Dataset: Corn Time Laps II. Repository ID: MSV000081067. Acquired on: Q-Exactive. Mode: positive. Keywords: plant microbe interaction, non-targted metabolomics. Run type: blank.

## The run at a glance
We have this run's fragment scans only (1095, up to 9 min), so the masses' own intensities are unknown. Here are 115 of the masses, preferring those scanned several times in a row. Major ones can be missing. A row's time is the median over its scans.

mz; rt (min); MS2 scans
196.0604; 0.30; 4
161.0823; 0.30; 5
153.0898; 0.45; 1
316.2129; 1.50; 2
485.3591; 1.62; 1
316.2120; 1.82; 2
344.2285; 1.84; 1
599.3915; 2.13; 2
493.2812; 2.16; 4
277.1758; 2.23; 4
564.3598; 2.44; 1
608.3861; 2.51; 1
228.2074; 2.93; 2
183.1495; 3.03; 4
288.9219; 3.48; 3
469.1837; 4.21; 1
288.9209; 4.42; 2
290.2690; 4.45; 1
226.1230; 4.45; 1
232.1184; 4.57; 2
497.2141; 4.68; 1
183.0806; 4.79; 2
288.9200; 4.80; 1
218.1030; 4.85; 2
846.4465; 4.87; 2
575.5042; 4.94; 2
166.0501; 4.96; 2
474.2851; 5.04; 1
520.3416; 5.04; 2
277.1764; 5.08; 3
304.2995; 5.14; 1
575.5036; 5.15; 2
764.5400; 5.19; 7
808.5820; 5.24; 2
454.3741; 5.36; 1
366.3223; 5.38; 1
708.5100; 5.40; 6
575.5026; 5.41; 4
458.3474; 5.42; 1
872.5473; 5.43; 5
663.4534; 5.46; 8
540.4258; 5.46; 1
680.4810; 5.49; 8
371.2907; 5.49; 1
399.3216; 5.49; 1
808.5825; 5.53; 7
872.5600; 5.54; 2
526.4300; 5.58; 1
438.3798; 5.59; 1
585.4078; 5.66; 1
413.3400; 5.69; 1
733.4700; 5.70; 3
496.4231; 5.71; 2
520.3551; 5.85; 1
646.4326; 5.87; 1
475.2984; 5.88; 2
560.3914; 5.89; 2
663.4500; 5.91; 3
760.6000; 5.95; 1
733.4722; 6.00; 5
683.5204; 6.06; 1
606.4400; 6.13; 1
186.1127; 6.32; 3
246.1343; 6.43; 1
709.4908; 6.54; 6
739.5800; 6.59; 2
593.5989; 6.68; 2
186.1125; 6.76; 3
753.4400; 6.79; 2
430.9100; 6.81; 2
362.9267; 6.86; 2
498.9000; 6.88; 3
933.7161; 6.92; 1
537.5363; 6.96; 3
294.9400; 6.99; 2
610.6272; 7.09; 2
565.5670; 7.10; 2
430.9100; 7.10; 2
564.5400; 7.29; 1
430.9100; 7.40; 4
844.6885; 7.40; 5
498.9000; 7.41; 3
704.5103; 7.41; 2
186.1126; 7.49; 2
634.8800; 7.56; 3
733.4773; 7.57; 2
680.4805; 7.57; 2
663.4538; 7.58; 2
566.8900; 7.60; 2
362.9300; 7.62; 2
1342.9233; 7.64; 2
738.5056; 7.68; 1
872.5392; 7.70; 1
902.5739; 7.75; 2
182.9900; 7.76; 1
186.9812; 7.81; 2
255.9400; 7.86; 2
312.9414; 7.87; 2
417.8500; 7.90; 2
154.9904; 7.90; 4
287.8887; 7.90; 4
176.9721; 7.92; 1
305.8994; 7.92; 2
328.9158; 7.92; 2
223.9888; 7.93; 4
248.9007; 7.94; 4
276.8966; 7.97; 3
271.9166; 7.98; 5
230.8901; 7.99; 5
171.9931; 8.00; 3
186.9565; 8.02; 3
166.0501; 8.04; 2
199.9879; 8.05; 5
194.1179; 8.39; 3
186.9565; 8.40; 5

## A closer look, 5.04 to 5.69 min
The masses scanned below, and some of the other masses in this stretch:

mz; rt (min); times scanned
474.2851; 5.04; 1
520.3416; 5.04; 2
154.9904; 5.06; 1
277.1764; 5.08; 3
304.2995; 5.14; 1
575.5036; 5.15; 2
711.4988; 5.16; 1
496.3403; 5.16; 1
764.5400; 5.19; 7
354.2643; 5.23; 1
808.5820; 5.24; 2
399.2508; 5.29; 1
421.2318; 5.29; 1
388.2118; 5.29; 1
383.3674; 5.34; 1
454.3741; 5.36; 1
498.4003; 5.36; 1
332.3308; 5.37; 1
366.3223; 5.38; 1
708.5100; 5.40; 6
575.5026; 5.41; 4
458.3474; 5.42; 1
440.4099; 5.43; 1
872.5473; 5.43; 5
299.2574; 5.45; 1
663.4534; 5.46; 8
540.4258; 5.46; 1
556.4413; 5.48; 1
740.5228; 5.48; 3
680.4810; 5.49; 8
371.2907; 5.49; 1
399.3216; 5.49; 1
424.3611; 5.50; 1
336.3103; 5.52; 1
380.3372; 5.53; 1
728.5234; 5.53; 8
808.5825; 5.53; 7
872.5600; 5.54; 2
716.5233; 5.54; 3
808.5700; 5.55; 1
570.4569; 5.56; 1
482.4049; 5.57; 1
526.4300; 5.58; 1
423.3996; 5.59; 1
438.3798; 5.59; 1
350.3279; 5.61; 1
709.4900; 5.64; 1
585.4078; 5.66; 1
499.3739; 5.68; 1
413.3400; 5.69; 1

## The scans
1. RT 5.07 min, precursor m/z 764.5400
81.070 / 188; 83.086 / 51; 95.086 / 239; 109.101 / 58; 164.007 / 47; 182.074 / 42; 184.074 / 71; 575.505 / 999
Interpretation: phosphatidylglycerol (or its isomer BMP); PG 34:2; C40H75O10P; [M+NH4]+.
Annotated peaks: 81.070 C6H9+ | 83.086 C6H11+ | 95.086 C7H11+ | 109.101 C8H13+ | 575.505 C37H67O4+

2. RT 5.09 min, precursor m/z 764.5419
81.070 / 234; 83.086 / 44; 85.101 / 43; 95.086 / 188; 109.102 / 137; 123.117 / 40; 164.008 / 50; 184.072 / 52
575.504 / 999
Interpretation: Level 3: PG 34:2 | C40H75O10P | [M+NH4]+.
Annotated peaks: 81.070 C6H9+ | 83.086 C6H11+ | 85.101 C6H13+ | 95.086 C7H11+ | 109.102 C8H13+ | 123.117 C9H15+ | 575.504 C37H67O4+

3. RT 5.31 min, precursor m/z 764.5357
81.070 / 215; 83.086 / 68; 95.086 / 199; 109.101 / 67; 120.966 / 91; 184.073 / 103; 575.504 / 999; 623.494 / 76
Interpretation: Low-mass fragments fit 109.101 C8H13+, 95.086 C7H11+, 83.086 C6H11+, 81.070 C6H9+.

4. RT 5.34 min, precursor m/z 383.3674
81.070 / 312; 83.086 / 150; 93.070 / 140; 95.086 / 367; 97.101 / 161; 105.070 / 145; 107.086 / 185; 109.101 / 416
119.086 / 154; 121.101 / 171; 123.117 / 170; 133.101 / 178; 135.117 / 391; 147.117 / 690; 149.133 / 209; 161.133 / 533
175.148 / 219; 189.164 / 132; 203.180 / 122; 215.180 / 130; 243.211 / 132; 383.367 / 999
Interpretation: Composition C28H47+; not identified further. Class: Steroids and steroid derivatives.
Annotated peaks: 81.070 C6H9+ | 83.086 C6H11+ | 93.070 C7H9+ | 95.086 C7H11+ | 97.101 C7H13+ | 105.070 C8H9+ | 107.086 C8H11+ | 109.101 C8H13+ | 119.086 C9H11+ | 121.101 C9H13+ | 123.117 C9H15+ | 133.101 C10H13+ | 135.117 C10H15+ | 147.117 C11H15+ | 149.133 C11H17+ | 161.133 C12H17+ | 175.148 C13H19+ | 189.164 C14H21+ | 203.180 C15H23+ | 215.180 C16H23+ | 243.211 C18H27+ | 383.367 precursor

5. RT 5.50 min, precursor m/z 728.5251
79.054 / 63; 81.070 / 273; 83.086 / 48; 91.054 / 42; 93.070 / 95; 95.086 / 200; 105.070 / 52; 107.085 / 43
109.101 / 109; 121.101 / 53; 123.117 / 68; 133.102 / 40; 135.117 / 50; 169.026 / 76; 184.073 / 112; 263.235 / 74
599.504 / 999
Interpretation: Ion formula probably C40H75NO8P+. Class: Glycerophospholipids.
Annotated peaks: 79.054 C6H7+ | 81.070 C6H9+ | 83.086 C6H11+ | 91.054 C7H7+ | 93.070 C7H9+ | 95.086 C7H11+ | 105.070 C8H9+ | 107.085 C8H11+ | 109.101 C8H13+ | 121.101 C9H13+ | 123.117 C9H15+ | 133.102 C10H13+ | 135.117 C10H15+ | 169.026 C4H10O5P+ | 184.073 C5H15NO4P+ | 263.235 C18H31O+ | 599.504 C39H67O4+

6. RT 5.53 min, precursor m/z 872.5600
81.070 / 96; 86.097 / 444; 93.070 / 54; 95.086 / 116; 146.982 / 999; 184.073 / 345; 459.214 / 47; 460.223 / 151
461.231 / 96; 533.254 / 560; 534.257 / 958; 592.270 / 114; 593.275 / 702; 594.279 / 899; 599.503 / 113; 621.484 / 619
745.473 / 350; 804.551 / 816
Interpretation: Low-mass fragments fit 95.086 C7H11+, 93.070 C7H9+, 86.097 C5H12N+, 81.070 C6H9+.

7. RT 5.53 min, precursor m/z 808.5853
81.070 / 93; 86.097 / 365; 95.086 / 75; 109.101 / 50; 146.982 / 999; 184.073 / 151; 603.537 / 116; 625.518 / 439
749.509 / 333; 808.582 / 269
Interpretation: C44H84NNaO8P+; most likely C44H84NO8P as [M+Na]+. No structure assigned. Class: Glycerophospholipids.
Annotated peaks: 81.070 C6H9+ | 86.097 C5H12N+ | 95.086 C7H11+ | 109.101 C8H13+ | 146.982 C2H5NaO4P+ | 749.509 C41H75NaO8P+ | 808.582 precursor

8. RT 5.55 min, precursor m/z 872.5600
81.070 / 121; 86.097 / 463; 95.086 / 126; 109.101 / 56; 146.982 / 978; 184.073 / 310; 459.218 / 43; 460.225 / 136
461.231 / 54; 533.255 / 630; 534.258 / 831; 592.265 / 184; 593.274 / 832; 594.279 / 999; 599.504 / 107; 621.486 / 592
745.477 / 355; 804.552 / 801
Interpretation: Low-mass fragments fit 109.101 C8H13+, 95.086 C7H11+, 86.097 C5H12N+, 81.070 C6H9+.

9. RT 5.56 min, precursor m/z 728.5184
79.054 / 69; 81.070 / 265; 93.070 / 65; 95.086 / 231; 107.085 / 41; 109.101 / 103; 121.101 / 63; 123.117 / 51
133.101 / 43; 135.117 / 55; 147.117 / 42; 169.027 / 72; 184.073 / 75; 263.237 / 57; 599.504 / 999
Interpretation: Likely CCCCCC=CCC=CCCCCCCCC(=O)OCC(COP(=O)(O)OC)OC(=O)CCCCCCCC=CCC=CCCCCC or a close isomer (C40H71O8P, [M+NH4]+). Class: Glycerophospholipids.
Annotated peaks: 79.054 C6H7+ | 81.070 C6H9+ | 93.070 C7H9+ | 95.086 C7H11+ | 107.085 C8H11+ | 109.101 C8H13+ | 121.101 C9H13+ | 123.117 C9H15+ | 133.101 C10H13+ | 135.117 C10H15+ | 147.117 C11H15+ | 169.027 C4H10O5P+ | 184.073 C5H15NO4P+ | 263.237 C18H31O+ | 599.504 C39H67O4+

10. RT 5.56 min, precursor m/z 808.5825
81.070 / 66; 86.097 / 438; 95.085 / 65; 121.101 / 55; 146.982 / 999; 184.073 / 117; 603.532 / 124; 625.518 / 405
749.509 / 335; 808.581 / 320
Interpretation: C44H84NNaO8P+; most likely C44H84NO8P as [M+Na]+. No structure assigned. Class: Glycerophospholipids.
Annotated peaks: 81.070 C6H9+ | 86.097 C5H12N+ | 95.085 C7H11+ | 121.101 C9H13+ | 146.982 C2H5NaO4P+ | 749.509 C41H75NaO8P+ | 808.581 precursor

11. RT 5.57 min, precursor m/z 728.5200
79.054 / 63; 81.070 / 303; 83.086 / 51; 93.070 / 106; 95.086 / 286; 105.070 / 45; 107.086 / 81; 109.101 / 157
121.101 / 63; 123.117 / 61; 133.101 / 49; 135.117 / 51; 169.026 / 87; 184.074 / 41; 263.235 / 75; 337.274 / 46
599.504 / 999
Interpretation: Likely CCCCCC=CCC=CCCCCCCCC(=O)OCC(COP(=O)(O)OC)OC(=O)CCCCCCCC=CCC=CCCCCC or a close isomer (C40H71O8P, [M+NH4]+). Class: Glycerophospholipids.
Annotated peaks: 79.054 C6H7+ | 81.070 C6H9+ | 83.086 C6H11+ | 93.070 C7H9+ | 95.086 C7H11+ | 105.070 C8H9+ | 107.086 C8H11+ | 109.101 C8H13+ | 121.101 C9H13+ | 123.117 C9H15+ | 133.101 C10H13+ | 135.117 C10H15+ | 169.026 C4H10O5P+ | 184.074 C5H15NO4P+ | 263.235 C18H31O+ | 337.274 C21H37O3+ | 599.504 C39H67O4+

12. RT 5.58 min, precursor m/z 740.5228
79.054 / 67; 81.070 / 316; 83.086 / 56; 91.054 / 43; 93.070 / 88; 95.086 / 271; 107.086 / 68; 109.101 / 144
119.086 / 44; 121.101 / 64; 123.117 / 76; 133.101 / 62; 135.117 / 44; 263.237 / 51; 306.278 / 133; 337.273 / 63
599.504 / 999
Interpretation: Fragments are those of a phosphatidylethanolamine. Mass fits PE 36:4, C41H74NO8P, as [M+H]+. Only the total of carbons and double bonds is known.
Annotated peaks: 79.054 C6H7+ | 81.070 C6H9+ | 83.086 C6H11+ | 91.054 C7H7+ | 93.070 C7H9+ | 95.086 C7H11+ | 107.086 C8H11+ | 109.101 C8H13+ | 119.086 C9H11+ | 121.101 C9H13+ | 123.117 C9H15+ | 133.101 C10H13+ | 135.117 C10H15+ | 263.237 C18H31O+ | 306.278 C20H36NO+ | 337.273 C21H37O3+ | 599.504 C39H67O4+

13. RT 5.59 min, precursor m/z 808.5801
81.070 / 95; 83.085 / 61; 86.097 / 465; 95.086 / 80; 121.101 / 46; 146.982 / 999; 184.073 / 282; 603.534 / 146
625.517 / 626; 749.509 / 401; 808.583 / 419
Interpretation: C44H84NNaO8P+; most likely C44H84NO8P as [M+Na]+. No structure assigned. Class: Glycerophospholipids.
Annotated peaks: 81.070 C6H9+ | 83.085 C6H11+ | 86.097 C5H12N+ | 95.086 C7H11+ | 121.101 C9H13+ | 146.982 C2H5NaO4P+ | 749.509 C41H75NaO8P+ | 808.583 precursor

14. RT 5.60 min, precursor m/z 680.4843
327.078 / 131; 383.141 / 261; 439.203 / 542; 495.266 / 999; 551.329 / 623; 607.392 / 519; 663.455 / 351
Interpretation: [M+NH4]+ of C42H63O4P: Tris(2,4-di-tert-butylphenyl)phosphate, CC(C)(C)c1ccc(OP(=O)(Oc2ccc(C(C)(C)C)cc2C(C)(C)C)Oc2ccc(C(C)(C)C)cc2C(C)(C)C)c(C(C)(C)C)c1, or an isomer much like it. Class: Organic phosphoric acids and derivatives.
Chance of each structure for C42H63O4P [M+NH4]+: Tris(2,4-di-tert-butylphenyl)phosphate, CC(C)(C)c1ccc(OP(=O)(Oc2ccc(C(C)(C)C)cc2C(C)(C)C)Oc2ccc(C(C)(C)C)cc2C(C)(C)C)c(C(C)(C)C)c1 0.43 | something else 0.57
Annotated peaks: 327.078 C18H16O4P+ | 383.141 C22H24O4P+ | 439.203 C26H32O4P+ | 495.266 C30H40O4P+ | 551.329 C34H48O4P+ | 607.392 C38H56O4P+ | 663.455 C42H64O4P+

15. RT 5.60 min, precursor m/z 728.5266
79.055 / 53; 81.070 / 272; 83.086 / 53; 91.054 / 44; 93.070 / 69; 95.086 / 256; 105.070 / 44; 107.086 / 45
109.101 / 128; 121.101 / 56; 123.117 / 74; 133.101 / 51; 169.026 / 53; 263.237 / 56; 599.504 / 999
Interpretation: Likely CCCCCC=CCC=CCCCCCCCC(=O)OCC(COP(=O)(O)OC)OC(=O)CCCCCCCC=CCC=CCCCCC or a close isomer (C40H71O8P, [M+NH4]+). Class: Glycerophospholipids.
Annotated peaks: 79.055 C6H7+ | 81.070 C6H9+ | 83.086 C6H11+ | 91.054 C7H7+ | 93.070 C7H9+ | 95.086 C7H11+ | 105.070 C8H9+ | 107.086 C8H11+ | 109.101 C8H13+ | 121.101 C9H13+ | 123.117 C9H15+ | 133.101 C10H13+ | 169.026 C4H10O5P+ | 263.237 C18H31O+ | 599.504 C39H67O4+

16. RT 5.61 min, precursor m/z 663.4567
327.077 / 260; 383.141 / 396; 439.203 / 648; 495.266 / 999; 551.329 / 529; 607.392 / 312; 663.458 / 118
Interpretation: Appears at about the same time as scan 14, and the two masses fit one molecule, C42H63O4P, as [M+NH4]+ there and [M+H]+ here. C42H63O4P, seen as [M+H]+. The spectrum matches Tris(2,4-di-tert-butylphenyl)phosphate, CC(C)(C)c1ccc(OP(=O)(Oc2ccc(C(C)(C)C)cc2C(C)(C)C)Oc2ccc(C(C)(C)C)cc2C(C)(C)C)c(C(C)(C)C)c1 (MSI level 2). Belongs to Organic acids and derivatives > Organic phosphoric acids and derivatives.
Annotated peaks: 383.141 C22H24O4P+ | 439.203 C26H32O4P+ | 495.266 C30H40O4P+ | 551.329 C34H48O4P+ | 607.392 C38H56O4P+ | 663.458 precursor

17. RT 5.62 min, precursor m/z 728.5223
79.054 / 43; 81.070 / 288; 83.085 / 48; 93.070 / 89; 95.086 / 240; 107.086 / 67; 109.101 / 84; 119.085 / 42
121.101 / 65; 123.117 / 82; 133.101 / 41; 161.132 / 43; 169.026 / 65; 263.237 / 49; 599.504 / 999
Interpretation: Ion formula probably C40H75NO8P+. Class: Glycerophospholipids.
Annotated peaks: 79.054 C6H7+ | 81.070 C6H9+ | 83.085 C6H11+ | 93.070 C7H9+ | 95.086 C7H11+ | 107.086 C8H11+ | 109.101 C8H13+ | 119.085 C9H11+ | 121.101 C9H13+ | 123.117 C9H15+ | 133.101 C10H13+ | 161.132 C12H17+ | 169.026 C4H10O5P+ | 263.237 C18H31O+ | 599.504 C39H67O4+

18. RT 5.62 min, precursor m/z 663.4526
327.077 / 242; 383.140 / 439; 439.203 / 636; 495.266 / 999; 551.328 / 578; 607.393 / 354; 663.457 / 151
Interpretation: Appears at about the same time as scan 14, and the two masses fit one molecule, C42H63O4P, as [M+NH4]+ there and [M+H]+ here. C42H63O4P, seen as [M+H]+. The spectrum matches Tris(2,4-di-tert-butylphenyl)phosphate, CC(C)(C)c1ccc(OP(=O)(Oc2ccc(C(C)(C)C)cc2C(C)(C)C)Oc2ccc(C(C)(C)C)cc2C(C)(C)C)c(C(C)(C)C)c1 (MSI level 2). (Organic phosphoric acids and derivatives).
Annotated peaks: 383.140 C22H24O4P+ | 439.203 C26H32O4P+ | 495.266 C30H40O4P+ | 551.328 C34H48O4P+ | 607.393 C38H56O4P+ | 663.457 precursor

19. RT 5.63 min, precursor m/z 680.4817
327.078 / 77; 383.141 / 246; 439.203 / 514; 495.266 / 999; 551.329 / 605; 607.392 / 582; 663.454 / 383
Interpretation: [M+NH4]+ of C42H63O4P: Tris(2,4-di-tert-butylphenyl)phosphate, CC(C)(C)c1ccc(OP(=O)(Oc2ccc(C(C)(C)C)cc2C(C)(C)C)Oc2ccc(C(C)(C)C)cc2C(C)(C)C)c(C(C)(C)C)c1, or an isomer much like it. Class: Organic phosphoric acids and derivatives.
Chance of each structure for C42H63O4P [M+NH4]+: Tris(2,4-di-tert-butylphenyl)phosphate, CC(C)(C)c1ccc(OP(=O)(Oc2ccc(C(C)(C)C)cc2C(C)(C)C)Oc2ccc(C(C)(C)C)cc2C(C)(C)C)c(C(C)(C)C)c1 0.43 | something else 0.57
Annotated peaks: 327.078 C18H16O4P+ | 383.141 C22H24O4P+ | 439.203 C26H32O4P+ | 495.266 C30H40O4P+ | 551.329 C34H48O4P+ | 607.392 C38H56O4P+ | 663.454 C42H64O4P+

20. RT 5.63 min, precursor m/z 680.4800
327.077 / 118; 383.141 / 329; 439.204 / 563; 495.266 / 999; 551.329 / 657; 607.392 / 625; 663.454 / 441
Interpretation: [M+NH4]+ of C42H63O4P: Tris(2,4-di-tert-butylphenyl)phosphate, CC(C)(C)c1ccc(OP(=O)(Oc2ccc(C(C)(C)C)cc2C(C)(C)C)Oc2ccc(C(C)(C)C)cc2C(C)(C)C)c(C(C)(C)C)c1, or an isomer much like it. Class: Organic phosphoric acids and derivatives.
Chance of each structure for C42H63O4P [M+NH4]+: Tris(2,4-di-tert-butylphenyl)phosphate, CC(C)(C)c1ccc(OP(=O)(Oc2ccc(C(C)(C)C)cc2C(C)(C)C)Oc2ccc(C(C)(C)C)cc2C(C)(C)C)c(C(C)(C)C)c1 0.43 | something else 0.57
Annotated peaks: 327.077 C18H16O4P+ | 383.141 C22H24O4P+ | 439.204 C26H32O4P+ | 495.266 C30H40O4P+ | 551.329 C34H48O4P+ | 607.392 C38H56O4P+ | 663.454 C42H64O4P+

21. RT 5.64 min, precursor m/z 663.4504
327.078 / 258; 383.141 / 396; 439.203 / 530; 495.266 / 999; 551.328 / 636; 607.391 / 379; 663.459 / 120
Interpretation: Elutes with scan 14, and the two masses fit one molecule, C42H63O4P, as [M+NH4]+ there and [M+H]+ here. [M+H]+, C42H63O4P, CC(C)(C)c1ccc(OP(=O)(Oc2ccc(C(C)(C)C)cc2C(C)(C)C)Oc2ccc(C(C)(C)C)cc2C(C)(C)C)c(C(C)(C)C)c1, Tris(2,4-di-tert-butylphenyl)phosphate [level 2]. Belongs to Organic phosphoric acids and derivatives.
Annotated peaks: 383.141 C22H24O4P+ | 439.203 C26H32O4P+ | 495.266 C30H40O4P+ | 551.328 C34H48O4P+ | 607.391 C38H56O4P+ | 663.459 precursor

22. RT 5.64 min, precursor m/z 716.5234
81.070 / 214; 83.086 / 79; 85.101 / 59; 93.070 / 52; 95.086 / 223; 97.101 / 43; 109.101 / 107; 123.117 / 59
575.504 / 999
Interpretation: PE 34:2, C39H74NO8P, [M+H]+; phosphatidylethanolamine by its class-specific fragments.
Annotated peaks: 81.070 C6H9+ | 83.086 C6H11+ | 85.101 C6H13+ | 93.070 C7H9+ | 95.086 C7H11+ | 97.101 C7H13+ | 109.101 C8H13+ | 123.117 C9H15+ | 575.504 C37H67O4+

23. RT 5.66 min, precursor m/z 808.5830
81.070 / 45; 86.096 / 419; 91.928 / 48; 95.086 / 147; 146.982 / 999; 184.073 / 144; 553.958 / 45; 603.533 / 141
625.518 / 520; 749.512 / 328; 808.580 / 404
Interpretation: C44H84NNaO8P+; most likely C44H84NO8P as [M+Na]+. No structure assigned. Class: Glycerophospholipids.
Annotated peaks: 81.070 C6H9+ | 86.096 C5H12N+ | 95.086 C7H11+ | 146.982 C2H5NaO4P+ | 749.512 C41H75NaO8P+ | 808.580 precursor

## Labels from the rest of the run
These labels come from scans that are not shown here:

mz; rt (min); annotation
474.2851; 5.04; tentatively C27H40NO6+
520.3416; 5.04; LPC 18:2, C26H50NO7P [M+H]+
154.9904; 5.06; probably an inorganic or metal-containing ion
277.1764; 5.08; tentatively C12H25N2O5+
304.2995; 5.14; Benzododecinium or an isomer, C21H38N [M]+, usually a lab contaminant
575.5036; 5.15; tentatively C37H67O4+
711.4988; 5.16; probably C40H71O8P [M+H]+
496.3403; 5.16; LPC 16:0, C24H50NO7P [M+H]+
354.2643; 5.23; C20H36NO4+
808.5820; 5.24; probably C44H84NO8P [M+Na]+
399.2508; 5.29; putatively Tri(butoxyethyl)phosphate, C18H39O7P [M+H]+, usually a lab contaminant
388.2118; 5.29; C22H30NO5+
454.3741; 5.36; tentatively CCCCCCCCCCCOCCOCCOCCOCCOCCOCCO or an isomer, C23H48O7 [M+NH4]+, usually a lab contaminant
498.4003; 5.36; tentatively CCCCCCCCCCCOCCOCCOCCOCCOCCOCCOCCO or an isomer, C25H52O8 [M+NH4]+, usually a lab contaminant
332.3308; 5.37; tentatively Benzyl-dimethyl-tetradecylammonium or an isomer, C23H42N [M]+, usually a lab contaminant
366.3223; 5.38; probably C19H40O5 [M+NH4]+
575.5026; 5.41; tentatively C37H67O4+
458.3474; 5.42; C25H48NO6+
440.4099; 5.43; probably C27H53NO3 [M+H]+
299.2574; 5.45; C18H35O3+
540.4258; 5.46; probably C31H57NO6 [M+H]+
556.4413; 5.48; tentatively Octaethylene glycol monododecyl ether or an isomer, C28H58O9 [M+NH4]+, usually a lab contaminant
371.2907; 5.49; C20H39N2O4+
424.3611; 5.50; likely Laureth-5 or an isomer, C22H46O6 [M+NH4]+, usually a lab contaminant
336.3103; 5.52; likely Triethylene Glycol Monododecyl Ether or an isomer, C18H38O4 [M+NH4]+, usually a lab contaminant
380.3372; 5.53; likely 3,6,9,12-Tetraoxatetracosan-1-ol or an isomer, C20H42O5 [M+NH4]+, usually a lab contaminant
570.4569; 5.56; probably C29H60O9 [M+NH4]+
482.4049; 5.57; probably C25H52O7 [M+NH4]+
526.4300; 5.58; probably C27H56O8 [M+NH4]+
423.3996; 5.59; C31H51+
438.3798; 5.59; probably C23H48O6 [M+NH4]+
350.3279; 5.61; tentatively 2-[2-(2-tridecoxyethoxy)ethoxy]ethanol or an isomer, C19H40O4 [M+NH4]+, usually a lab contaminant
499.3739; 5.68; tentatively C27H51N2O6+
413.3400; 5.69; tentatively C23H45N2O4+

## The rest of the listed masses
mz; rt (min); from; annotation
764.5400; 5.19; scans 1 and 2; PG 34:2 or its isomer BMP, C40H75O10P [M+NH4]+
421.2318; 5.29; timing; probably [M+Na]+ of the molecule that gives 399.2508 (putatively Tri(butoxyethyl)phosphate), usually a lab contaminant
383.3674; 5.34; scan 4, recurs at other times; C28H47+ (perhaps background, or a peak's tail)
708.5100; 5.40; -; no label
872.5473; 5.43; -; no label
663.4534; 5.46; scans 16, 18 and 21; putatively Tris(2,4-di-tert-butylphenyl)phosphate, C42H63O4P [M+H]+, usually a lab contaminant
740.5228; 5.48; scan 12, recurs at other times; PE 36:4, C41H74NO8P [M+H]+ (perhaps background, or a peak's tail)
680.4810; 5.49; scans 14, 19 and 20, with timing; probably [M+NH4]+ of the molecule that gives 663.4534 (putatively Tris(2,4-di-tert-butylphenyl)phosphate), usually a lab contaminant
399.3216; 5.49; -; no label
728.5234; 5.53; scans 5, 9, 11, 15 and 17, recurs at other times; likely CCCCCC=CCC=CCCCCCCCC(=O)OCC(COP(=O)(O)OC)OC(=O)CCCCCCCC=CCC=CCCCCC or an isomer, C40H71O8P [M+NH4]+ (perhaps background, or a peak's tail)
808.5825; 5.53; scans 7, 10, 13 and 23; probably C44H84NO8P [M+Na]+
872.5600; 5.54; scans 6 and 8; no label
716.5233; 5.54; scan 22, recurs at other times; PE 34:2, C39H74NO8P [M+H]+ (perhaps background, or a peak's tail)
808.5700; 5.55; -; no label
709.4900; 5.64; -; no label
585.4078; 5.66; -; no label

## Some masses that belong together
- At 5.29 min, 2 masses probably come from one molecule, putatively Tri(butoxyethyl)phosphate (C18H39O7P), usually a lab contaminant: 399.2508 [M+H]+ and 421.2318 [M+Na]+.
- At 5.46 min, 2 masses probably come from one molecule, putatively Tris(2,4-di-tert-butylphenyl)phosphate (C42H63O4P), usually a lab contaminant: 663.4534 [M+H]+ and 680.4810 [M+NH4]+.